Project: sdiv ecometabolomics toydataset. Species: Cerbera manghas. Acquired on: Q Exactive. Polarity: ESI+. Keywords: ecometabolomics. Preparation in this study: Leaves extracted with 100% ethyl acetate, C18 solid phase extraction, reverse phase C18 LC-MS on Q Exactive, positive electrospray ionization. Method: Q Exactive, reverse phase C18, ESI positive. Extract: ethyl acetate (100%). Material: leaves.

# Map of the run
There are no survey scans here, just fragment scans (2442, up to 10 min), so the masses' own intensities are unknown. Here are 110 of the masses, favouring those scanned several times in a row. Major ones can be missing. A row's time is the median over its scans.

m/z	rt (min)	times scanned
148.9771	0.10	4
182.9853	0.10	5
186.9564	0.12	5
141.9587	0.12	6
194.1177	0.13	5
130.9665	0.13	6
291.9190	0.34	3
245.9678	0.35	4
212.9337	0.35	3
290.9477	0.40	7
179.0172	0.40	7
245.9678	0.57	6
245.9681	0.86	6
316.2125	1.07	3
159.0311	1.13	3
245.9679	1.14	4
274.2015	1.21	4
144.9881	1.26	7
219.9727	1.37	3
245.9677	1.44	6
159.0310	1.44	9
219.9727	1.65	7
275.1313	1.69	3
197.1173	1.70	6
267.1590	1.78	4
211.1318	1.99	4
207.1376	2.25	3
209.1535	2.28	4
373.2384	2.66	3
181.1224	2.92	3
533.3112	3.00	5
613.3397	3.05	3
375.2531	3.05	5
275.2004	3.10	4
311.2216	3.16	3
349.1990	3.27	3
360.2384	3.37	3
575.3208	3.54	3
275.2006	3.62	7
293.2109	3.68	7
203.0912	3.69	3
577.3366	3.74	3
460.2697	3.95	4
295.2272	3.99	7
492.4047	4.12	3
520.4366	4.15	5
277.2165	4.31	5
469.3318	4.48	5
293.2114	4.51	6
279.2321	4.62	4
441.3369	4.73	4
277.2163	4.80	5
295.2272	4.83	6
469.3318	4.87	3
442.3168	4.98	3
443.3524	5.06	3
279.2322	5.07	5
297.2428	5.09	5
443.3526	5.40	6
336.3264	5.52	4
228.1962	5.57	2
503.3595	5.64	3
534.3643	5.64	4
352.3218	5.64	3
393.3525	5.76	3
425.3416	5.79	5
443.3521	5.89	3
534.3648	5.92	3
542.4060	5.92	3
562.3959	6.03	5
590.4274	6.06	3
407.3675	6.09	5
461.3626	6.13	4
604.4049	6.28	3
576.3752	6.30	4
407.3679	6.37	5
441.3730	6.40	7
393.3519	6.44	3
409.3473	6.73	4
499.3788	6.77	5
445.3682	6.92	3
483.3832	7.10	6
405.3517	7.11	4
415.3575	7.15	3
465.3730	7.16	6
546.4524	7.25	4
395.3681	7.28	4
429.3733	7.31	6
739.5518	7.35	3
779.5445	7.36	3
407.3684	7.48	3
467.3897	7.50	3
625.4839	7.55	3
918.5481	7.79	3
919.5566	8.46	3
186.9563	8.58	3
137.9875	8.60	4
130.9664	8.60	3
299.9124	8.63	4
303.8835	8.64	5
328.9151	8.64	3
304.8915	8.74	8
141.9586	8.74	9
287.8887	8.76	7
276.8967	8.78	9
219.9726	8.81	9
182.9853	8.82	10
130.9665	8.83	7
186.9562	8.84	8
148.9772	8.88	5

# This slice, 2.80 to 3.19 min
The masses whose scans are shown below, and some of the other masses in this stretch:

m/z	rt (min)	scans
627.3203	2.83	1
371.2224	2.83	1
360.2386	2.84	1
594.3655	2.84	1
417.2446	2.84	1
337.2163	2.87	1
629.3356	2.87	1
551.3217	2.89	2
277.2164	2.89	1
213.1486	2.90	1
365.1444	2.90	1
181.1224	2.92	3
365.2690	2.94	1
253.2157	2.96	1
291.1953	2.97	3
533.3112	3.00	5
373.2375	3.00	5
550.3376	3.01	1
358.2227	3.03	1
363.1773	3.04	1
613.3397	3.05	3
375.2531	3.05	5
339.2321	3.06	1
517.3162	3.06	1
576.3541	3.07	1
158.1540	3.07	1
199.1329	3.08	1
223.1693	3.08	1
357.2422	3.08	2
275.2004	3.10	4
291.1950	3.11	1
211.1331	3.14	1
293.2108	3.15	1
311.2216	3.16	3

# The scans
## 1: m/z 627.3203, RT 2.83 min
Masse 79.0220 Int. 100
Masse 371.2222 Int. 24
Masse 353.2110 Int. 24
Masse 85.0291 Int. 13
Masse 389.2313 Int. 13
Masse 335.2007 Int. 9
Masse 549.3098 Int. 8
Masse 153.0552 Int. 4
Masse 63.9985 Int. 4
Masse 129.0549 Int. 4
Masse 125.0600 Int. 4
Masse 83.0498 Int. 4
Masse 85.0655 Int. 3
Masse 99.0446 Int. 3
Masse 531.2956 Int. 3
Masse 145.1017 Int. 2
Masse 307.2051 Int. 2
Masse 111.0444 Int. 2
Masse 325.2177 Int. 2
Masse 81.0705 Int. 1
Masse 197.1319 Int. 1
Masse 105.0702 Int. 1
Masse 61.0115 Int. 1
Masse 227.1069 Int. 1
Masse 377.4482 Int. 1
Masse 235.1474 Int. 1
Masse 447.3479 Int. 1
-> By mass alone: 85.0291 C4H5O2+. Ranked ion formulas (unconfirmed): C32H51O10S+, score 0.21. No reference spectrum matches.

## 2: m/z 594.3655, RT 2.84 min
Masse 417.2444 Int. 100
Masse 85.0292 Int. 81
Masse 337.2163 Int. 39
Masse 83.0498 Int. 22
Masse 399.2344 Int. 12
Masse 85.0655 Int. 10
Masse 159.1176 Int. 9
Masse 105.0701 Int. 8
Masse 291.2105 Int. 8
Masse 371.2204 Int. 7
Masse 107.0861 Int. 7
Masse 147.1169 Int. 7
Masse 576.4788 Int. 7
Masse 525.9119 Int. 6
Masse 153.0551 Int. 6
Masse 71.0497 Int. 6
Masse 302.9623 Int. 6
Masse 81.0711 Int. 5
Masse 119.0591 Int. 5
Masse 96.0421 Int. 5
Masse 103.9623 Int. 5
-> By mass alone: 159.1176 C12H15+, 107.0861 C8H11+, 105.0701 C8H9+, 85.0655 C5H9O+, 85.0292 C4H5O2+, 83.0498 C5H7O+, 81.0711 C6H9+, 71.0497 C4H7O+. No formula scored well. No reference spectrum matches.

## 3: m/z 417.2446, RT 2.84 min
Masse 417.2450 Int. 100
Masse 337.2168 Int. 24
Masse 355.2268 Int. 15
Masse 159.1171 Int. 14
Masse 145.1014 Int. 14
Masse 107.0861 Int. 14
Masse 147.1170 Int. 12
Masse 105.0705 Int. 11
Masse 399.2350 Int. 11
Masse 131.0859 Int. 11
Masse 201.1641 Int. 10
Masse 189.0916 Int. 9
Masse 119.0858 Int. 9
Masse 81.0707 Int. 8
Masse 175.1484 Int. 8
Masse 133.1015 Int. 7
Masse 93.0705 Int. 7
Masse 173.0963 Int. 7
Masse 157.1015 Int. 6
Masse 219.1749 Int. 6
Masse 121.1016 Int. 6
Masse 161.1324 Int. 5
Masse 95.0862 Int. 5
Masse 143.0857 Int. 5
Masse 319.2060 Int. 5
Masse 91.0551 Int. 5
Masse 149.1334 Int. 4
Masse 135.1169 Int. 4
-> Mass differences fit H2O to 399.2350. By mass alone: 161.1324 C12H17+, 159.1171 C12H15+, 157.1015 C12H13+, 149.1334 C11H17+, 145.1014 C11H13+, 143.0857 C11H11+, 131.0859 C10H11+, 119.0858 C9H11+, 107.0861 C8H11+, 105.0705 C8H9+, 95.0862 C7H11+, 93.0705 C7H9+, 91.0551 C7H7+, 81.0707 C6H9+. Commonly read as 91.0551 (benzyl or tropylium), though other structures fit. Ranked ion formulas (unconfirmed): C28H33O3+, score 0.44; C25H37O3S+, score 0.12. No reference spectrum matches.

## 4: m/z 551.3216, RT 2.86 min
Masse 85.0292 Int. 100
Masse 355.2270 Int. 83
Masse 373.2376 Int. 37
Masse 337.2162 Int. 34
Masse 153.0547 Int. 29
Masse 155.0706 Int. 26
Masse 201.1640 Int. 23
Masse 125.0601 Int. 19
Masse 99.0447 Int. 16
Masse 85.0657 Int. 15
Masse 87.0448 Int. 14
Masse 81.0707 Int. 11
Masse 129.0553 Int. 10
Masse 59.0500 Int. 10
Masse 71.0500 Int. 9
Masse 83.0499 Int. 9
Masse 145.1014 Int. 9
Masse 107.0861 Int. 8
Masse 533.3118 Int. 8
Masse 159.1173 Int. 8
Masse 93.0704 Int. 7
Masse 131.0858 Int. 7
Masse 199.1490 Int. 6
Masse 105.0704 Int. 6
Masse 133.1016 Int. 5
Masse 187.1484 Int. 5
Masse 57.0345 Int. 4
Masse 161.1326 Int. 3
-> [M+H]+ of C30H46O9; a weak lead is COC1C(O)C(C)OC(OC2CCC3(CO)C(CCC4C3CCC3(C)C(C5=CC(=O)OC5)CCC43O)C2)C1O or something close to it. (p = 0.50).
Peak assignments:
m/z 533.3118 C30H45O8+ loss of H2O
m/z 373.2376 C23H33O4+ loss of C7H14O5
m/z 355.2270 C23H31O3+ loss of C7H16O6
m/z 201.1640 C15H21+
m/z 199.1490 C15H19+
m/z 187.1484 C14H19+
m/z 159.1173 C12H15+
m/z 155.0706 C8H11O3+
m/z 153.0547 C8H9O3+
m/z 145.1014 C11H13+
m/z 131.0858 C10H11+
m/z 129.0553 C6H9O3+
m/z 125.0601 C7H9O2+
m/z 107.0861 C8H11+
m/z 105.0704 C8H9+
m/z 99.0447 C5H7O2+
m/z 93.0704 C7H9+
m/z 87.0448 C4H7O2+
m/z 85.0657 C5H9O+
m/z 85.0292 C4H5O2+
m/z 83.0499 C5H7O+
m/z 81.0707 C6H9+
m/z 71.0500 C4H7O+
m/z 59.0500 C3H7O+

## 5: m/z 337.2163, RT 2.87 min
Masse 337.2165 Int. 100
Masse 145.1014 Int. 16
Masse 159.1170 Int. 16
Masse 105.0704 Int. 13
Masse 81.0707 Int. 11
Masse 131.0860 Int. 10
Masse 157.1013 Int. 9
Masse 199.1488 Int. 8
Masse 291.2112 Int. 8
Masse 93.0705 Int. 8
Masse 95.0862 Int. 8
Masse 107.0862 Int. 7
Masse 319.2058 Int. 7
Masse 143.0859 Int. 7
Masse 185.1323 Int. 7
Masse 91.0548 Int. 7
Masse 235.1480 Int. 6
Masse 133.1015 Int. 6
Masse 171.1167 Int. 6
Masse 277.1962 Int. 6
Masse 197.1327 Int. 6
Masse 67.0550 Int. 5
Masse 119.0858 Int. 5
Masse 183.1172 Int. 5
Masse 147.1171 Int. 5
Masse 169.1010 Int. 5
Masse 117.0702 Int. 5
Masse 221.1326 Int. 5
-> Composition C23H29O2+; not identified further. (p = 1.00).
Peak assignments:
m/z 337.2165 precursor
m/z 319.2058 C23H27O+ loss of H2O
m/z 291.2112 C22H27+ loss of CH2O2
m/z 277.1962 C21H25+ loss of C2H4O2
m/z 235.1480 C18H19+ loss of C5H10O2
m/z 221.1326 C17H17+ loss of C6H12O2
m/z 199.1488 C15H19+ loss of C8H10O2
m/z 197.1327 C15H17+ loss of C8H12O2
m/z 185.1323 C14H17+ loss of C9H12O2
m/z 183.1172 C14H15+ loss of C9H14O2
m/z 171.1167 C13H15+ loss of C10H14O2
m/z 169.1010 C13H13+ loss of C10H16O2
m/z 159.1170 C12H15+ loss of C11H14O2
m/z 157.1013 C12H13+ loss of C11H16O2
m/z 145.1014 C11H13+ loss of C12H16O2
m/z 143.0859 C11H11+ loss of C12H18O2
m/z 131.0860 C10H11+
m/z 119.0858 C9H11+
m/z 117.0702 C9H9+
m/z 107.0862 C8H11+
m/z 105.0704 C8H9+
m/z 95.0862 C7H11+
m/z 93.0705 C7H9+
m/z 91.0548 C7H7+
m/z 81.0707 C6H9+
m/z 67.0550 C5H7+

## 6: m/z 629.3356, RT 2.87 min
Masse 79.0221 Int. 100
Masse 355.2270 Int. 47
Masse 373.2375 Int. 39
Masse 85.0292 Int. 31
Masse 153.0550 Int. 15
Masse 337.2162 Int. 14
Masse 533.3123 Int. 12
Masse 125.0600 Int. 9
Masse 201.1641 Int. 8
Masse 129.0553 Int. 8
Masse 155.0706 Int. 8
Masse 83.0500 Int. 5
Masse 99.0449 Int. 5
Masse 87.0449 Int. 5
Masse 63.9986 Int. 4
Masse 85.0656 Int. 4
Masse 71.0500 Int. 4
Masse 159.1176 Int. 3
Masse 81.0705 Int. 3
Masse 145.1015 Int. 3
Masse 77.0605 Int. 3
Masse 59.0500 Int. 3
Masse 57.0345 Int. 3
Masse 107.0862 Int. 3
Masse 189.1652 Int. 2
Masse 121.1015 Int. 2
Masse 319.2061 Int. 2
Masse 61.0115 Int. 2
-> By mass alone: 129.0553 C6H9O3+, 99.0449 C5H7O2+, 85.0292 C4H5O2+, 83.0500 C5H7O+. Ranked ion formulas (unconfirmed): C32H53O10S+, score 0.20. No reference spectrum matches.

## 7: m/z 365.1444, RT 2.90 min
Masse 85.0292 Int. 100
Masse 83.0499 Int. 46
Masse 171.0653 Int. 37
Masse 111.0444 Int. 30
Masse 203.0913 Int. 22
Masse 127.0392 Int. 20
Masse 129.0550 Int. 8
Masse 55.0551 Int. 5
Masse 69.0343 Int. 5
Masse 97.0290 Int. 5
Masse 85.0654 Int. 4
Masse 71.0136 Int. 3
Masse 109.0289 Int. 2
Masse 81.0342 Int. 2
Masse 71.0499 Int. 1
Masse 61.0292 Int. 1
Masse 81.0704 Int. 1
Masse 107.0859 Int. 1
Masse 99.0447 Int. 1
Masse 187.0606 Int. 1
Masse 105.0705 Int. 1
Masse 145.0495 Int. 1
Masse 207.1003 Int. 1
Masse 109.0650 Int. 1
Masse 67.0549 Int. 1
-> Best ion formula, uncertain: C15H25O10+. (p = 0.88).
Peak assignments:
m/z 203.0913 C9H15O5+ loss of C6H10O5
m/z 171.0653 C8H11O4+ loss of C7H14O6
m/z 129.0550 C6H9O3+
m/z 127.0392 C6H7O3+
m/z 111.0444 C6H7O2+
m/z 97.0290 C5H5O2+
m/z 85.0292 C4H5O2+
m/z 83.0499 C5H7O+
m/z 69.0343 C4H5O+
m/z 55.0551 C4H7+

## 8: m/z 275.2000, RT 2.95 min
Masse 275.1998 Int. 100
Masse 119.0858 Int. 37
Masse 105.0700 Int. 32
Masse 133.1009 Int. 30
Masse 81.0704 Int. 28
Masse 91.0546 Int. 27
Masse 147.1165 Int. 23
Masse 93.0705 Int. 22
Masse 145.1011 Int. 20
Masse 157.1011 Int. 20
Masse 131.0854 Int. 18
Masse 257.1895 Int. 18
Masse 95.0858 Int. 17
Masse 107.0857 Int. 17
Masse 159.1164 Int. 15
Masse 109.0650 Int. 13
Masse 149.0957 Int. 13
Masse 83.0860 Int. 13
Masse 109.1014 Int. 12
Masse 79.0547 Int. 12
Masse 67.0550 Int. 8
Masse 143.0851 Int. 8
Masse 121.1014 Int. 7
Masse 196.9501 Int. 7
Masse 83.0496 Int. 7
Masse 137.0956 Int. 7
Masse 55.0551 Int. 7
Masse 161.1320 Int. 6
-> Composition C18H27O2+; not identified further. (p = 1.00).
Peak assignments:
m/z 275.1998 precursor
m/z 257.1895 C18H25O+ loss of H2O
m/z 161.1320 C12H17+ loss of C6H10O2
m/z 159.1164 C12H15+ loss of C6H12O2
m/z 157.1011 C12H13+ loss of C6H14O2
m/z 149.0957 C10H13O+ loss of C8H14O
m/z 145.1011 C11H13+ loss of C7H14O2
m/z 143.0851 C11H11+ loss of C7H16O2
m/z 137.0956 C9H13O+ loss of C9H14O
m/z 131.0854 C10H11+ loss of C8H16O2
m/z 119.0858 C9H11+ loss of C9H16O2
m/z 109.1014 C8H13+ loss of C10H14O2
m/z 109.0650 C7H9O+ loss of C11H18O
m/z 107.0857 C8H11+ loss of C10H16O2
m/z 105.0700 C8H9+ loss of C10H18O2
m/z 95.0858 C7H11+ loss of C11H16O2
m/z 93.0705 C7H9+ loss of C11H18O2
m/z 91.0546 C7H7+ loss of C11H20O2
m/z 83.0860 C6H11+ loss of C12H16O2
m/z 83.0496 C5H7O+ loss of C13H20O
m/z 81.0704 C6H9+ loss of C12H18O2
m/z 79.0547 C6H7+ loss of C12H20O2
m/z 67.0550 C5H7+
m/z 55.0551 C4H7+

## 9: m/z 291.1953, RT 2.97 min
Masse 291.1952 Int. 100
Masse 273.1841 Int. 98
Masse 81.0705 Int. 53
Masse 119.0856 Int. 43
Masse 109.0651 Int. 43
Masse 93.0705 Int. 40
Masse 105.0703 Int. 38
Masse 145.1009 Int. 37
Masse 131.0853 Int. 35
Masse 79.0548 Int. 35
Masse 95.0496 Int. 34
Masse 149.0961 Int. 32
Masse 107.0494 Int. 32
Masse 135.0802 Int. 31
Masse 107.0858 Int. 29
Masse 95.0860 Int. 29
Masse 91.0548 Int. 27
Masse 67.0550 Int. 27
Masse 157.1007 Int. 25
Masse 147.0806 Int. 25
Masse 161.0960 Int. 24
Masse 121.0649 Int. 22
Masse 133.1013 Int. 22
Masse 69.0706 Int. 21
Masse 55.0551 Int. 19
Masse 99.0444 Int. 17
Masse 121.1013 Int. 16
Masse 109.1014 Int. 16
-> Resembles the [M+H-2H2O]+ spectrum of FA 18:2;O3 (m/z 293.2111); the precursor differs by -H2. Ion formula C18H27O3+. The link is tentative.
Peak assignments:
m/z 291.1952 precursor
m/z 273.1841 C18H25O2+ loss of H2O
m/z 161.0960 C11H13O+ loss of C7H14O2
m/z 157.1007 C12H13+ loss of C6H14O3
m/z 149.0961 C10H13O+ loss of C8H14O2
m/z 147.0806 C10H11O+ loss of C8H16O2
m/z 145.1009 C11H13+ loss of C7H14O3
m/z 135.0802 C9H11O+ loss of C9H16O2
m/z 131.0853 C10H11+ loss of C8H16O3
m/z 121.0649 C8H9O+ loss of C10H18O2
m/z 119.0856 C9H11+ loss of C9H16O3
m/z 109.1014 C8H13+ loss of C10H14O3
m/z 109.0651 C7H9O+ loss of C11H18O2
m/z 107.0858 C8H11+ loss of C10H16O3
m/z 107.0494 C7H7O+ loss of C11H20O2
m/z 105.0703 C8H9+ loss of C10H18O3
m/z 95.0860 C7H11+ loss of C11H16O3
m/z 95.0496 C6H7O+ loss of C12H20O2
m/z 93.0705 C7H9+ loss of C11H18O3
m/z 91.0548 C7H7+
m/z 81.0705 C6H9+
m/z 79.0548 C6H7+
m/z 69.0706 C5H9+
m/z 67.0550 C5H7+
m/z 55.0551 C4H7+

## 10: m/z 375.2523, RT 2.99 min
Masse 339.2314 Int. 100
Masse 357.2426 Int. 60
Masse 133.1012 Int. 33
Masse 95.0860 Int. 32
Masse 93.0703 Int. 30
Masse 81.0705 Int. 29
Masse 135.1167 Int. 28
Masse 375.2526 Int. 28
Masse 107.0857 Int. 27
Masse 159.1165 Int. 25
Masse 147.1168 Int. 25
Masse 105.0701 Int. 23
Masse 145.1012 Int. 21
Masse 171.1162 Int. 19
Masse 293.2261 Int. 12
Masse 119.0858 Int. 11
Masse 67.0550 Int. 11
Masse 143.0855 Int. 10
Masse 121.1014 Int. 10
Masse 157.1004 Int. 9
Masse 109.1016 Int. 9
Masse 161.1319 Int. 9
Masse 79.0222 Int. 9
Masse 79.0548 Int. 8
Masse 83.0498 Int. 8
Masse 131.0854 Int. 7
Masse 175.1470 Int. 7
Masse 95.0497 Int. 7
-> Formula C23H34O4, ion [M+H]+. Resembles Digitoxigenin (CC12CCC(O)CC1CCC1C2CCC2(C)C(C3=CC(=O)OC3)CCC12O) but not peak for peak; possibly an isomer.
Peak assignments:
m/z 375.2526 precursor
m/z 357.2426 C23H33O3+ loss of H2O
m/z 339.2314 C23H31O2+ loss of 2 H2O
m/z 293.2261 C22H29+
m/z 159.1165 C12H15+
m/z 145.1012 C11H13+
m/z 143.0855 C11H11+
m/z 131.0854 C10H11+
m/z 119.0858 C9H11+
m/z 109.1016 C8H13+
m/z 107.0857 C8H11+
m/z 105.0701 C8H9+
m/z 95.0860 C7H11+
m/z 93.0703 C7H9+
m/z 81.0705 C6H9+
m/z 79.0548 C6H7+
m/z 67.0550 C5H7+

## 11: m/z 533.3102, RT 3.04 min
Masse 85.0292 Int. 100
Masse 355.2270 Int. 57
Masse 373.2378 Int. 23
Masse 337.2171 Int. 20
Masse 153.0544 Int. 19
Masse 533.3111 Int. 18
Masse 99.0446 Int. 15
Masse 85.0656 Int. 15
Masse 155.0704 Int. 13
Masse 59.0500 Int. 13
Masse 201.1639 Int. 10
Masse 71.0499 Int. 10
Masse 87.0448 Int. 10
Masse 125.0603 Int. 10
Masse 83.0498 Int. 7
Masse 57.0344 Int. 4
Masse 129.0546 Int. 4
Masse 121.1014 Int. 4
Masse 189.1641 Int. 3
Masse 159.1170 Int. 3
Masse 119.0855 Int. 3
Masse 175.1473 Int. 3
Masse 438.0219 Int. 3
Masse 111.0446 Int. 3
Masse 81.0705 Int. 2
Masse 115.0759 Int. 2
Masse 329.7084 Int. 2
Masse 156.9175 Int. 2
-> Ion C30H45O8+, likely [M+H]+ of C30H44O8; structure open. (p = 0.91).
Peak assignments:
m/z 533.3111 precursor
m/z 373.2378 C23H33O4+ loss of C7H12O4
m/z 355.2270 C23H31O3+ loss of C7H14O5
m/z 337.2171 C23H29O2+ loss of C7H16O6
m/z 201.1639 C15H21+
m/z 155.0704 C8H11O3+
m/z 153.0544 C8H9O3+
m/z 129.0546 C6H9O3+
m/z 125.0603 C7H9O2+
m/z 99.0446 C5H7O2+
m/z 87.0448 C4H7O2+
m/z 85.0656 C5H9O+
m/z 85.0292 C4H5O2+
m/z 83.0498 C5H7O+
m/z 71.0499 C4H7O+
m/z 59.0500 C3H7O+
m/z 57.0344 C3H5O+

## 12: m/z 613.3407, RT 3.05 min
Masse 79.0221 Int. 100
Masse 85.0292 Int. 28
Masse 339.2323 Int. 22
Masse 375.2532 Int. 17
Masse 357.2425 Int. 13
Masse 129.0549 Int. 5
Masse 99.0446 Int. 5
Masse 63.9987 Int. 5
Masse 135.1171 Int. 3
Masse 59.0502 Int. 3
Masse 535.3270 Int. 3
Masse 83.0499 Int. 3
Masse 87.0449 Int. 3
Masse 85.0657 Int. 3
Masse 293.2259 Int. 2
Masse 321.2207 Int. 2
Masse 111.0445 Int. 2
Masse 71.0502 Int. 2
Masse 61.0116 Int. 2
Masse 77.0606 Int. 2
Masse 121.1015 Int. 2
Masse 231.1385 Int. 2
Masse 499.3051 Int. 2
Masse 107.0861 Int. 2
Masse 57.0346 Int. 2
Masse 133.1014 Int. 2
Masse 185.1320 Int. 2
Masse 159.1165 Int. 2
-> By mass alone: 85.0292 C4H5O2+. Ranked ion formulas (unconfirmed): C32H53O9S+, score 0.20. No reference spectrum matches.

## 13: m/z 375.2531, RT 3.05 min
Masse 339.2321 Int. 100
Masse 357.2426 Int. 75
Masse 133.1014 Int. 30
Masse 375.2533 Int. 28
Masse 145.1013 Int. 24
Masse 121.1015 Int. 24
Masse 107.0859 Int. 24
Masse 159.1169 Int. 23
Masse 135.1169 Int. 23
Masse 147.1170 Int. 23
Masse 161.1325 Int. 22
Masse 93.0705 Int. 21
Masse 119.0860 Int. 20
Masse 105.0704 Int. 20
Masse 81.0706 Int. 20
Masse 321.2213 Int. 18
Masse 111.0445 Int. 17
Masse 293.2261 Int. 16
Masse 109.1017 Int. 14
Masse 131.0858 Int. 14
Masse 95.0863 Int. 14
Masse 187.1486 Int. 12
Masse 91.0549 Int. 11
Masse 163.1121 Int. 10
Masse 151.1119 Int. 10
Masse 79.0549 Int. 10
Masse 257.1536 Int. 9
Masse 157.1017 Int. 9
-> Level 2: Digitoxigenin | C23H34O4 | [M+H]+ | C1(=O)C=C(C2CCC3(O)C4CCC5CC(O)CCC5(C)C4CCC23C)CO1.
Peak assignments:
m/z 375.2533 precursor
m/z 357.2426 C23H33O3+ loss of H2O
m/z 339.2321 C23H31O2+ loss of 2 H2O
m/z 321.2213 C23H29O+ loss of 3 H2O
m/z 293.2261 C22H29+
m/z 257.1536 C17H21O2+ loss of C6H14O2
m/z 187.1486 C14H19+ loss of C9H16O4
m/z 161.1325 C12H17+
m/z 159.1169 C12H15+
m/z 157.1017 C12H13+
m/z 145.1013 C11H13+
m/z 131.0858 C10H11+
m/z 119.0860 C9H11+
m/z 109.1017 C8H13+
m/z 107.0859 C8H11+
m/z 105.0704 C8H9+
m/z 95.0863 C7H11+
m/z 93.0705 C7H9+
m/z 91.0549 C7H7+
m/z 81.0706 C6H9+
m/z 79.0549 C6H7+

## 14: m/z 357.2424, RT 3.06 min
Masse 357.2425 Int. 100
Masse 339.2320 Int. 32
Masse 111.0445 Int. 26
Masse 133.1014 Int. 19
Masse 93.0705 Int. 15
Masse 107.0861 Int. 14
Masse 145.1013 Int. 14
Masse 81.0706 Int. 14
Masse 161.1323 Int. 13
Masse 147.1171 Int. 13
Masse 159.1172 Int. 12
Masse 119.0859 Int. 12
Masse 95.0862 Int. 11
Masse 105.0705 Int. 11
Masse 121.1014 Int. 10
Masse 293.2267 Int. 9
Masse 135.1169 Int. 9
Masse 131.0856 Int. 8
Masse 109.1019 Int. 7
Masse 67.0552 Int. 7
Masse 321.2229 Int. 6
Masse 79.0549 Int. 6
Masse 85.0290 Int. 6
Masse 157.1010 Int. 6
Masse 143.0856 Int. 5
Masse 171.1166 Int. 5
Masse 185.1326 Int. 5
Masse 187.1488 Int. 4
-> Elutes with scan 13, and together they fit one molecule, C23H34O4, as [M+H]+ there and [M+H-H2O]+ here. The ion is then C23H33O3+.
Peak assignments:
m/z 357.2425 precursor
m/z 339.2320 C23H31O2+ loss of H2O
m/z 321.2229 C23H29O+ loss of 2 H2O
m/z 293.2267 C22H29+ loss of CH2O2 + H2O
m/z 187.1488 C14H19+ loss of C9H14O3
m/z 185.1326 C14H17+ loss of C9H16O3
m/z 171.1166 C13H15+ loss of C10H18O3
m/z 161.1323 C12H17+ loss of C11H16O3
m/z 159.1172 C12H15+ loss of C11H18O3
m/z 157.1010 C12H13+
m/z 145.1013 C11H13+
m/z 143.0856 C11H11+
m/z 131.0856 C10H11+
m/z 119.0859 C9H11+
m/z 111.0445 C6H7O2+
m/z 109.1019 C8H13+
m/z 107.0861 C8H11+
m/z 105.0705 C8H9+
m/z 95.0862 C7H11+
m/z 93.0705 C7H9+
m/z 85.0290 C4H5O2+
m/z 81.0706 C6H9+
m/z 79.0549 C6H7+
m/z 67.0552 C5H7+

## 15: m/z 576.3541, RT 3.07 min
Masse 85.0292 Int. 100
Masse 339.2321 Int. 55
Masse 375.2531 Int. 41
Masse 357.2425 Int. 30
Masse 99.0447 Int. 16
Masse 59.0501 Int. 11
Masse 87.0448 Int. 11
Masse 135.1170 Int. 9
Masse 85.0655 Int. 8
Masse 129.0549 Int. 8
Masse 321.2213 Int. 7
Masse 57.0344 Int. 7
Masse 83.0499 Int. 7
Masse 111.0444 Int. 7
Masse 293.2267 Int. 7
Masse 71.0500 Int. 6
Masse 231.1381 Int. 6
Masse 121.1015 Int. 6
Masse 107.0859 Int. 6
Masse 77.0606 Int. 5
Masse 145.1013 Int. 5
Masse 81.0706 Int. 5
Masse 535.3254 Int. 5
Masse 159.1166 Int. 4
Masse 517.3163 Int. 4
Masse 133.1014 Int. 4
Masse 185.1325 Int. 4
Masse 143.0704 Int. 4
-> Best ion formula, uncertain: C32H50NO8+. (p = 0.70).
Peak assignments:
m/z 535.3254 C30H47O8+ loss of C2H3N
m/z 517.3163 C30H45O7+ loss of C2H5NO
m/z 375.2531 C23H35O4+
m/z 357.2425 C23H33O3+
m/z 339.2321 C23H31O2+
m/z 321.2213 C23H29O+
m/z 293.2267 C22H29+
m/z 231.1381 C15H19O2+
m/z 185.1325 C14H17+
m/z 159.1166 C12H15+
m/z 145.1013 C11H13+
m/z 129.0549 C6H9O3+
m/z 111.0444 C6H7O2+
m/z 107.0859 C8H11+
m/z 99.0447 C5H7O2+
m/z 87.0448 C4H7O2+
m/z 85.0655 C5H9O+
m/z 85.0292 C4H5O2+
m/z 83.0499 C5H7O+
m/z 81.0706 C6H9+
m/z 77.0606 C3H9O2+
m/z 71.0500 C4H7O+
m/z 59.0501 C3H7O+
m/z 57.0344 C3H5O+

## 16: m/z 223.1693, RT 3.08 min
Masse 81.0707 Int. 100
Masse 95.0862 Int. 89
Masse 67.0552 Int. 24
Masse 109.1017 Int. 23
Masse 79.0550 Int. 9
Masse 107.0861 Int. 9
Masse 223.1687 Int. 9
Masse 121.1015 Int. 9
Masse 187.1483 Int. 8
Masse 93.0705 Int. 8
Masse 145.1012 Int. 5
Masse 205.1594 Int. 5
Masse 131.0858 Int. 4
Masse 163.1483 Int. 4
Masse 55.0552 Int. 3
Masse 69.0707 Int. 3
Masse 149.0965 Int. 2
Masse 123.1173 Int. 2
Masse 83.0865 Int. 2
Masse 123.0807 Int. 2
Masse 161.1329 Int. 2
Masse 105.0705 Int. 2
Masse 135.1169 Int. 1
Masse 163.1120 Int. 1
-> Composition C14H23O2+; not identified further. (p = 1.00).
Peak assignments:
m/z 223.1687 precursor
m/z 205.1594 C14H21O+ loss of H2O
m/z 187.1483 C14H19+ loss of 2 H2O
m/z 163.1483 C12H19+ loss of C2H4O2
m/z 145.1012 C11H13+
m/z 109.1017 C8H13+ loss of C6H10O2
m/z 107.0861 C8H11+ loss of C6H12O2
m/z 95.0862 C7H11+ loss of C7H12O2
m/z 93.0705 C7H9+ loss of C7H14O2
m/z 81.0707 C6H9+ loss of C8H14O2
m/z 79.0550 C6H7+ loss of C8H16O2
m/z 67.0552 C5H7+ loss of C9H16O2

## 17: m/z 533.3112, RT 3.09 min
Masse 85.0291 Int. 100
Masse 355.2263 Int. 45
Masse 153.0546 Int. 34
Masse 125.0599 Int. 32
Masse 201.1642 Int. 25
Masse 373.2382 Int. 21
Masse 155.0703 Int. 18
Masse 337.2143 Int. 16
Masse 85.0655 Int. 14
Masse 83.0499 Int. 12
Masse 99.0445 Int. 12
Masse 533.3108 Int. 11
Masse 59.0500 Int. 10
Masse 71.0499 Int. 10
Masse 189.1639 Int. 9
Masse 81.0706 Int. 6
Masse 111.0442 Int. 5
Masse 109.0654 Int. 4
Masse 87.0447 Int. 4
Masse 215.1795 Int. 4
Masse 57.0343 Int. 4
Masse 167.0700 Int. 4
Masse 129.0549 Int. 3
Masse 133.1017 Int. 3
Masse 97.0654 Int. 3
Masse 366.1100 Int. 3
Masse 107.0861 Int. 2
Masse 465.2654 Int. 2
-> Ion C30H45O8+, likely [M+H]+ of C30H44O8; structure open. (p = 0.90).
Peak assignments:
m/z 533.3108 precursor
m/z 373.2382 C23H33O4+ loss of C7H12O4
m/z 355.2263 C23H31O3+ loss of C7H14O5
m/z 201.1642 C15H21+
m/z 189.1639 C14H21+
m/z 155.0703 C8H11O3+
m/z 153.0546 C8H9O3+
m/z 125.0599 C7H9O2+
m/z 111.0442 C6H7O2+
m/z 109.0654 C7H9O+
m/z 99.0445 C5H7O2+
m/z 87.0447 C4H7O2+
m/z 85.0655 C5H9O+
m/z 85.0291 C4H5O2+
m/z 83.0499 C5H7O+
m/z 81.0706 C6H9+
m/z 71.0499 C4H7O+
m/z 59.0500 C3H7O+

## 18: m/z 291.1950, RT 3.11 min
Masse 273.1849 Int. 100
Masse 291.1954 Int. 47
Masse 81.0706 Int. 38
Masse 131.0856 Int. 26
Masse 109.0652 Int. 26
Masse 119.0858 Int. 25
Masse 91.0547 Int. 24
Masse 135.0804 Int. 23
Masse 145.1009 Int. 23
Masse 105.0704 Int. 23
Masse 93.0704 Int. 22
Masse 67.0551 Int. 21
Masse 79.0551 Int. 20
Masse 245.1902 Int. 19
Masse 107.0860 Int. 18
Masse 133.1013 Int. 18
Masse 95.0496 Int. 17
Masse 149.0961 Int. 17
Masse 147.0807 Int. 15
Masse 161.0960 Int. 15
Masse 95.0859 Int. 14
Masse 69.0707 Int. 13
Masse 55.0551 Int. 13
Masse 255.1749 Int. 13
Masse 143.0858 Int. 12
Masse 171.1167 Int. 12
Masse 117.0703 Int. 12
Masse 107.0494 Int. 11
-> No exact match. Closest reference: FA 18:2;O3 ([M+H-2H2O]+ 293.2111), shifted by -2.0157 (-H2). Ion formula C18H27O3+. Treat the relationship as a lead only.
Peak assignments:
m/z 291.1954 precursor
m/z 273.1849 C18H25O2+ loss of H2O
m/z 255.1749 C18H23O+ loss of 2 H2O
m/z 245.1902 C17H25O+ loss of CH2O2
m/z 171.1167 C13H15+ loss of C5H12O3
m/z 161.0960 C11H13O+ loss of C7H14O2
m/z 149.0961 C10H13O+ loss of C8H14O2
m/z 147.0807 C10H11O+ loss of C8H16O2
m/z 145.1009 C11H13+ loss of C7H14O3
m/z 143.0858 C11H11+ loss of C7H16O3
m/z 135.0804 C9H11O+ loss of C9H16O2
m/z 131.0856 C10H11+ loss of C8H16O3
m/z 119.0858 C9H11+ loss of C9H16O3
m/z 117.0703 C9H9+ loss of C9H18O3
m/z 109.0652 C7H9O+ loss of C11H18O2
m/z 107.0860 C8H11+ loss of C10H16O3
m/z 107.0494 C7H7O+ loss of C11H20O2
m/z 105.0704 C8H9+ loss of C10H18O3
m/z 95.0859 C7H11+ loss of C11H16O3
m/z 95.0496 C6H7O+ loss of C12H20O2
m/z 93.0704 C7H9+ loss of C11H18O3
m/z 91.0547 C7H7+
m/z 81.0706 C6H9+
m/z 79.0551 C6H7+
m/z 69.0707 C5H9+
m/z 67.0551 C5H7+
m/z 55.0551 C4H7+

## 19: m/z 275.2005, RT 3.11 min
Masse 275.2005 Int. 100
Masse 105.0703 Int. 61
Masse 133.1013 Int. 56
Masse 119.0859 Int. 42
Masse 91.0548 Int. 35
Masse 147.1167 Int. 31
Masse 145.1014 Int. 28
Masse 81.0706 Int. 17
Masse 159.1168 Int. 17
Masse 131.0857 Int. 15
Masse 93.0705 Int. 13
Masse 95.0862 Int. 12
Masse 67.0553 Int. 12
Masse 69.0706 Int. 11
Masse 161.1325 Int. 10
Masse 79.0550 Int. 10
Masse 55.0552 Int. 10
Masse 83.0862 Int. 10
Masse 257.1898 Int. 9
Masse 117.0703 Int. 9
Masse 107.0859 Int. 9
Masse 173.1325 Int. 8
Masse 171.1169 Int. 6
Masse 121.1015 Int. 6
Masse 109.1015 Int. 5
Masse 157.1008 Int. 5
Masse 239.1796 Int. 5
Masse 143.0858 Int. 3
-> Composition C18H27O2+; not identified further. (p = 1.00).
Peak assignments:
m/z 275.2005 precursor
m/z 257.1898 C18H25O+ loss of H2O
m/z 239.1796 C18H23+ loss of 2 H2O
m/z 173.1325 C13H17+ loss of C5H10O2
m/z 171.1169 C13H15+ loss of C5H12O2
m/z 161.1325 C12H17+ loss of C6H10O2
m/z 159.1168 C12H15+ loss of C6H12O2
m/z 157.1008 C12H13+ loss of C6H14O2
m/z 145.1014 C11H13+ loss of C7H14O2
m/z 143.0858 C11H11+ loss of C7H16O2
m/z 131.0857 C10H11+ loss of C8H16O2
m/z 119.0859 C9H11+ loss of C9H16O2
m/z 117.0703 C9H9+ loss of C9H18O2
m/z 109.1015 C8H13+ loss of C10H14O2
m/z 107.0859 C8H11+ loss of C10H16O2
m/z 105.0703 C8H9+ loss of C10H18O2
m/z 95.0862 C7H11+ loss of C11H16O2
m/z 93.0705 C7H9+ loss of C11H18O2
m/z 91.0548 C7H7+ loss of C11H20O2
m/z 83.0862 C6H11+ loss of C12H16O2
m/z 81.0706 C6H9+ loss of C12H18O2
m/z 79.0550 C6H7+ loss of C12H20O2
m/z 69.0706 C5H9+
m/z 67.0553 C5H7+
m/z 55.0552 C4H7+

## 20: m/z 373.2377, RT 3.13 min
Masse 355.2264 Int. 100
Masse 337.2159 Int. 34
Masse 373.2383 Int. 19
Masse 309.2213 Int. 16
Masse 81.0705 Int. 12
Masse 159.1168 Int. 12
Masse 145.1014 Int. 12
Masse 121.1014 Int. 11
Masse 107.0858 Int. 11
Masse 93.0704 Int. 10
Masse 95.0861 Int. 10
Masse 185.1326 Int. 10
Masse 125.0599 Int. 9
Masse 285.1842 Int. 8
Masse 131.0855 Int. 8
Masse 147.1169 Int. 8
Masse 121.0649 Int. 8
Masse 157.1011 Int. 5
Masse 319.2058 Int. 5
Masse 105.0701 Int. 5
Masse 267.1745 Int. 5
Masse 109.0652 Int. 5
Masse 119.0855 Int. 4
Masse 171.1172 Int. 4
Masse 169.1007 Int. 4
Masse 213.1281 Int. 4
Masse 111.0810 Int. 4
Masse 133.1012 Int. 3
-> Composition C23H33O4+; not identified further. (p = 1.00).
Peak assignments:
m/z 373.2383 precursor
m/z 355.2264 C23H31O3+ loss of H2O
m/z 337.2159 C23H29O2+ loss of 2 H2O
m/z 319.2058 C23H27O+ loss of 3 H2O
m/z 309.2213 C22H29O+ loss of CH2O2 + H2O
m/z 285.1842 C19H25O2+ loss of C4H8O2
m/z 267.1745 C19H23O+ loss of C4H10O3
m/z 185.1326 C14H17+ loss of C9H16O4
m/z 171.1172 C13H15+
m/z 159.1168 C12H15+
m/z 157.1011 C12H13+
m/z 145.1014 C11H13+
m/z 131.0855 C10H11+
m/z 125.0599 C7H9O2+
m/z 121.0649 C8H9O+
m/z 119.0855 C9H11+
m/z 109.0652 C7H9O+
m/z 107.0858 C8H11+
m/z 105.0701 C8H9+
m/z 95.0861 C7H11+
m/z 93.0704 C7H9+
m/z 81.0705 C6H9+

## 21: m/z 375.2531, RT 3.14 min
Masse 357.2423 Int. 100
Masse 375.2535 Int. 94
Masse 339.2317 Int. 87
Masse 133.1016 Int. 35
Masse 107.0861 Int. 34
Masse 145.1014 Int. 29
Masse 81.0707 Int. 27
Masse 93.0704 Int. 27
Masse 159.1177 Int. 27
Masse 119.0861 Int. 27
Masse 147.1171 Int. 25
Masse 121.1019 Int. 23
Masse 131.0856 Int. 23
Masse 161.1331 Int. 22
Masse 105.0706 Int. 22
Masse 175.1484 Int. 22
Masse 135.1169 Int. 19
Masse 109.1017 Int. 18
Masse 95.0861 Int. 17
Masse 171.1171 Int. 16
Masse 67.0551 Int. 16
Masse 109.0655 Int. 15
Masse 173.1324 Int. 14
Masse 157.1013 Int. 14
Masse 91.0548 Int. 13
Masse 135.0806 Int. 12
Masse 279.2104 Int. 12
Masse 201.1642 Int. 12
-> Formula C23H34O4, ion [M+H]+. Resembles Digitoxigenin (CC12CCC(O)CC1CCC1C2CCC2(C)C(C3=CC(=O)OC3)CCC12O) but not peak for peak; possibly an isomer.
Peak assignments:
m/z 375.2535 precursor
m/z 357.2423 C23H33O3+ loss of H2O
m/z 339.2317 C23H31O2+ loss of 2 H2O
m/z 279.2104 C21H27+
m/z 201.1642 C15H21+ loss of C8H14O4
m/z 173.1324 C13H17+
m/z 171.1171 C13H15+
m/z 161.1331 C12H17+
m/z 159.1177 C12H15+
m/z 157.1013 C12H13+
m/z 145.1014 C11H13+
m/z 131.0856 C10H11+
m/z 119.0861 C9H11+
m/z 109.1017 C8H13+
m/z 107.0861 C8H11+
m/z 105.0706 C8H9+
m/z 95.0861 C7H11+
m/z 93.0704 C7H9+
m/z 91.0548 C7H7+
m/z 81.0707 C6H9+

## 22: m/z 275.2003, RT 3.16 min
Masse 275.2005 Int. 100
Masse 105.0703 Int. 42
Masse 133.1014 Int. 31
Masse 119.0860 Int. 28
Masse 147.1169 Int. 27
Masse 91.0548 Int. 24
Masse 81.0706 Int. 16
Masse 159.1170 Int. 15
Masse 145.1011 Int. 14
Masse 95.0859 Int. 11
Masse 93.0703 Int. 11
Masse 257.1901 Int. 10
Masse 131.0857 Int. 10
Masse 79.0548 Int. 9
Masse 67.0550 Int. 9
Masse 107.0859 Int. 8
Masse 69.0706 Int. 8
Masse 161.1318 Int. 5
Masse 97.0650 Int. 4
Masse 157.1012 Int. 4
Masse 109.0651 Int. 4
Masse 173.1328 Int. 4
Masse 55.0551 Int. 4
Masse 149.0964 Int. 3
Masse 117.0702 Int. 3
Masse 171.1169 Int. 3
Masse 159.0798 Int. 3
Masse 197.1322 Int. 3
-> Composition C18H27O2+; not identified further. (p = 1.00).
Peak assignments:
m/z 275.2005 precursor
m/z 257.1901 C18H25O+ loss of H2O
m/z 197.1322 C15H17+
m/z 173.1328 C13H17+ loss of C5H10O2
m/z 171.1169 C13H15+ loss of C5H12O2
m/z 159.1170 C12H15+ loss of C6H12O2
m/z 157.1012 C12H13+ loss of C6H14O2
m/z 149.0964 C10H13O+ loss of C8H14O
m/z 145.1011 C11H13+ loss of C7H14O2
m/z 131.0857 C10H11+ loss of C8H16O2
m/z 119.0860 C9H11+ loss of C9H16O2
m/z 117.0702 C9H9+ loss of C9H18O2
m/z 109.0651 C7H9O+ loss of C11H18O
m/z 107.0859 C8H11+ loss of C10H16O2
m/z 105.0703 C8H9+ loss of C10H18O2
m/z 97.0650 C6H9O+ loss of C12H18O
m/z 95.0859 C7H11+ loss of C11H16O2
m/z 93.0703 C7H9+ loss of C11H18O2
m/z 91.0548 C7H7+ loss of C11H20O2
m/z 81.0706 C6H9+ loss of C12H18O2
m/z 79.0548 C6H7+ loss of C12H20O2
m/z 69.0706 C5H9+
m/z 67.0550 C5H7+
m/z 55.0551 C4H7+

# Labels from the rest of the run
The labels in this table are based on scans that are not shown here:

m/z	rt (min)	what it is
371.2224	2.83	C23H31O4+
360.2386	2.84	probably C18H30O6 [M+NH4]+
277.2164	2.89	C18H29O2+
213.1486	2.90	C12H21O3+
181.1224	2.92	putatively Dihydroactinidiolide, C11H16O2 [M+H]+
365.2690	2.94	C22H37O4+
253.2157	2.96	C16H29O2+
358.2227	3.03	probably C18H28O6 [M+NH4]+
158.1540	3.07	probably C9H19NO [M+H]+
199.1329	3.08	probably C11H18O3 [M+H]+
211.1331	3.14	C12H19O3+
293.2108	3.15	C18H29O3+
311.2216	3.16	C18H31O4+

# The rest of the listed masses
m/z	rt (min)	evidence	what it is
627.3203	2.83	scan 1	no label
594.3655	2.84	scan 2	no label
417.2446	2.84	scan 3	no label
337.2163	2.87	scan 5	C23H29O2+
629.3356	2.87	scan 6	no label
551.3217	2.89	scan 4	tentatively COC1C(O)C(C)OC(OC2CCC3(CO)C(CCC4C3CCC3(C)C(C5=CC(=O)OC5)CCC43O)C2)C1O or an isomer, C30H46O9 [M+H]+
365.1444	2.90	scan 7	tentatively C15H25O10+
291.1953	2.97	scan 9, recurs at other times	C18H27O3+ (perhaps background, or a peak's tail)
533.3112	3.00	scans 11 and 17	probably C30H44O8 [M+H]+
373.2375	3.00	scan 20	C23H33O4+
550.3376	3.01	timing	probably [M+NH4]+ of the molecule that gives 533.3112 (C30H44O8)
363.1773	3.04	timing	probably [M+Na]+ of the molecule that gives 358.2227 (C18H28O6)
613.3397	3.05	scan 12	no label
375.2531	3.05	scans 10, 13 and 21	putatively Digitoxigenin, C23H34O4 [M+H]+
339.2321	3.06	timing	probably [M+H-2H2O]+ of the molecule that gives 375.2531 (putatively Digitoxigenin)
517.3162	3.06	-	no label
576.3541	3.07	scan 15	tentatively C32H50NO8+
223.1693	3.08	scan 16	C14H23O2+
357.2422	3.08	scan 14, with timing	probably [M+H-H2O]+ of the molecule that gives 375.2531 (putatively Digitoxigenin)
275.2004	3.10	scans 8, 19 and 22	C18H27O2+
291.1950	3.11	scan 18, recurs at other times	C18H27O3+ (perhaps background, or a peak's tail)

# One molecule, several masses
- At 3.00 min, 2 masses probably come from one molecule, C30H44O8: 533.3112 [M+H]+ and 550.3376 [M+NH4]+.
- At 3.03 min, 2 masses probably come from one molecule, C18H28O6: 358.2227 [M+NH4]+ and 363.1773 [M+Na]+.
- At 3.05 min, 3 masses probably come from one molecule, putatively Digitoxigenin (C23H34O4): 375.2531 [M+H]+, 357.2422 [M+H-H2O]+ and 339.2321 [M+H-2H2O]+.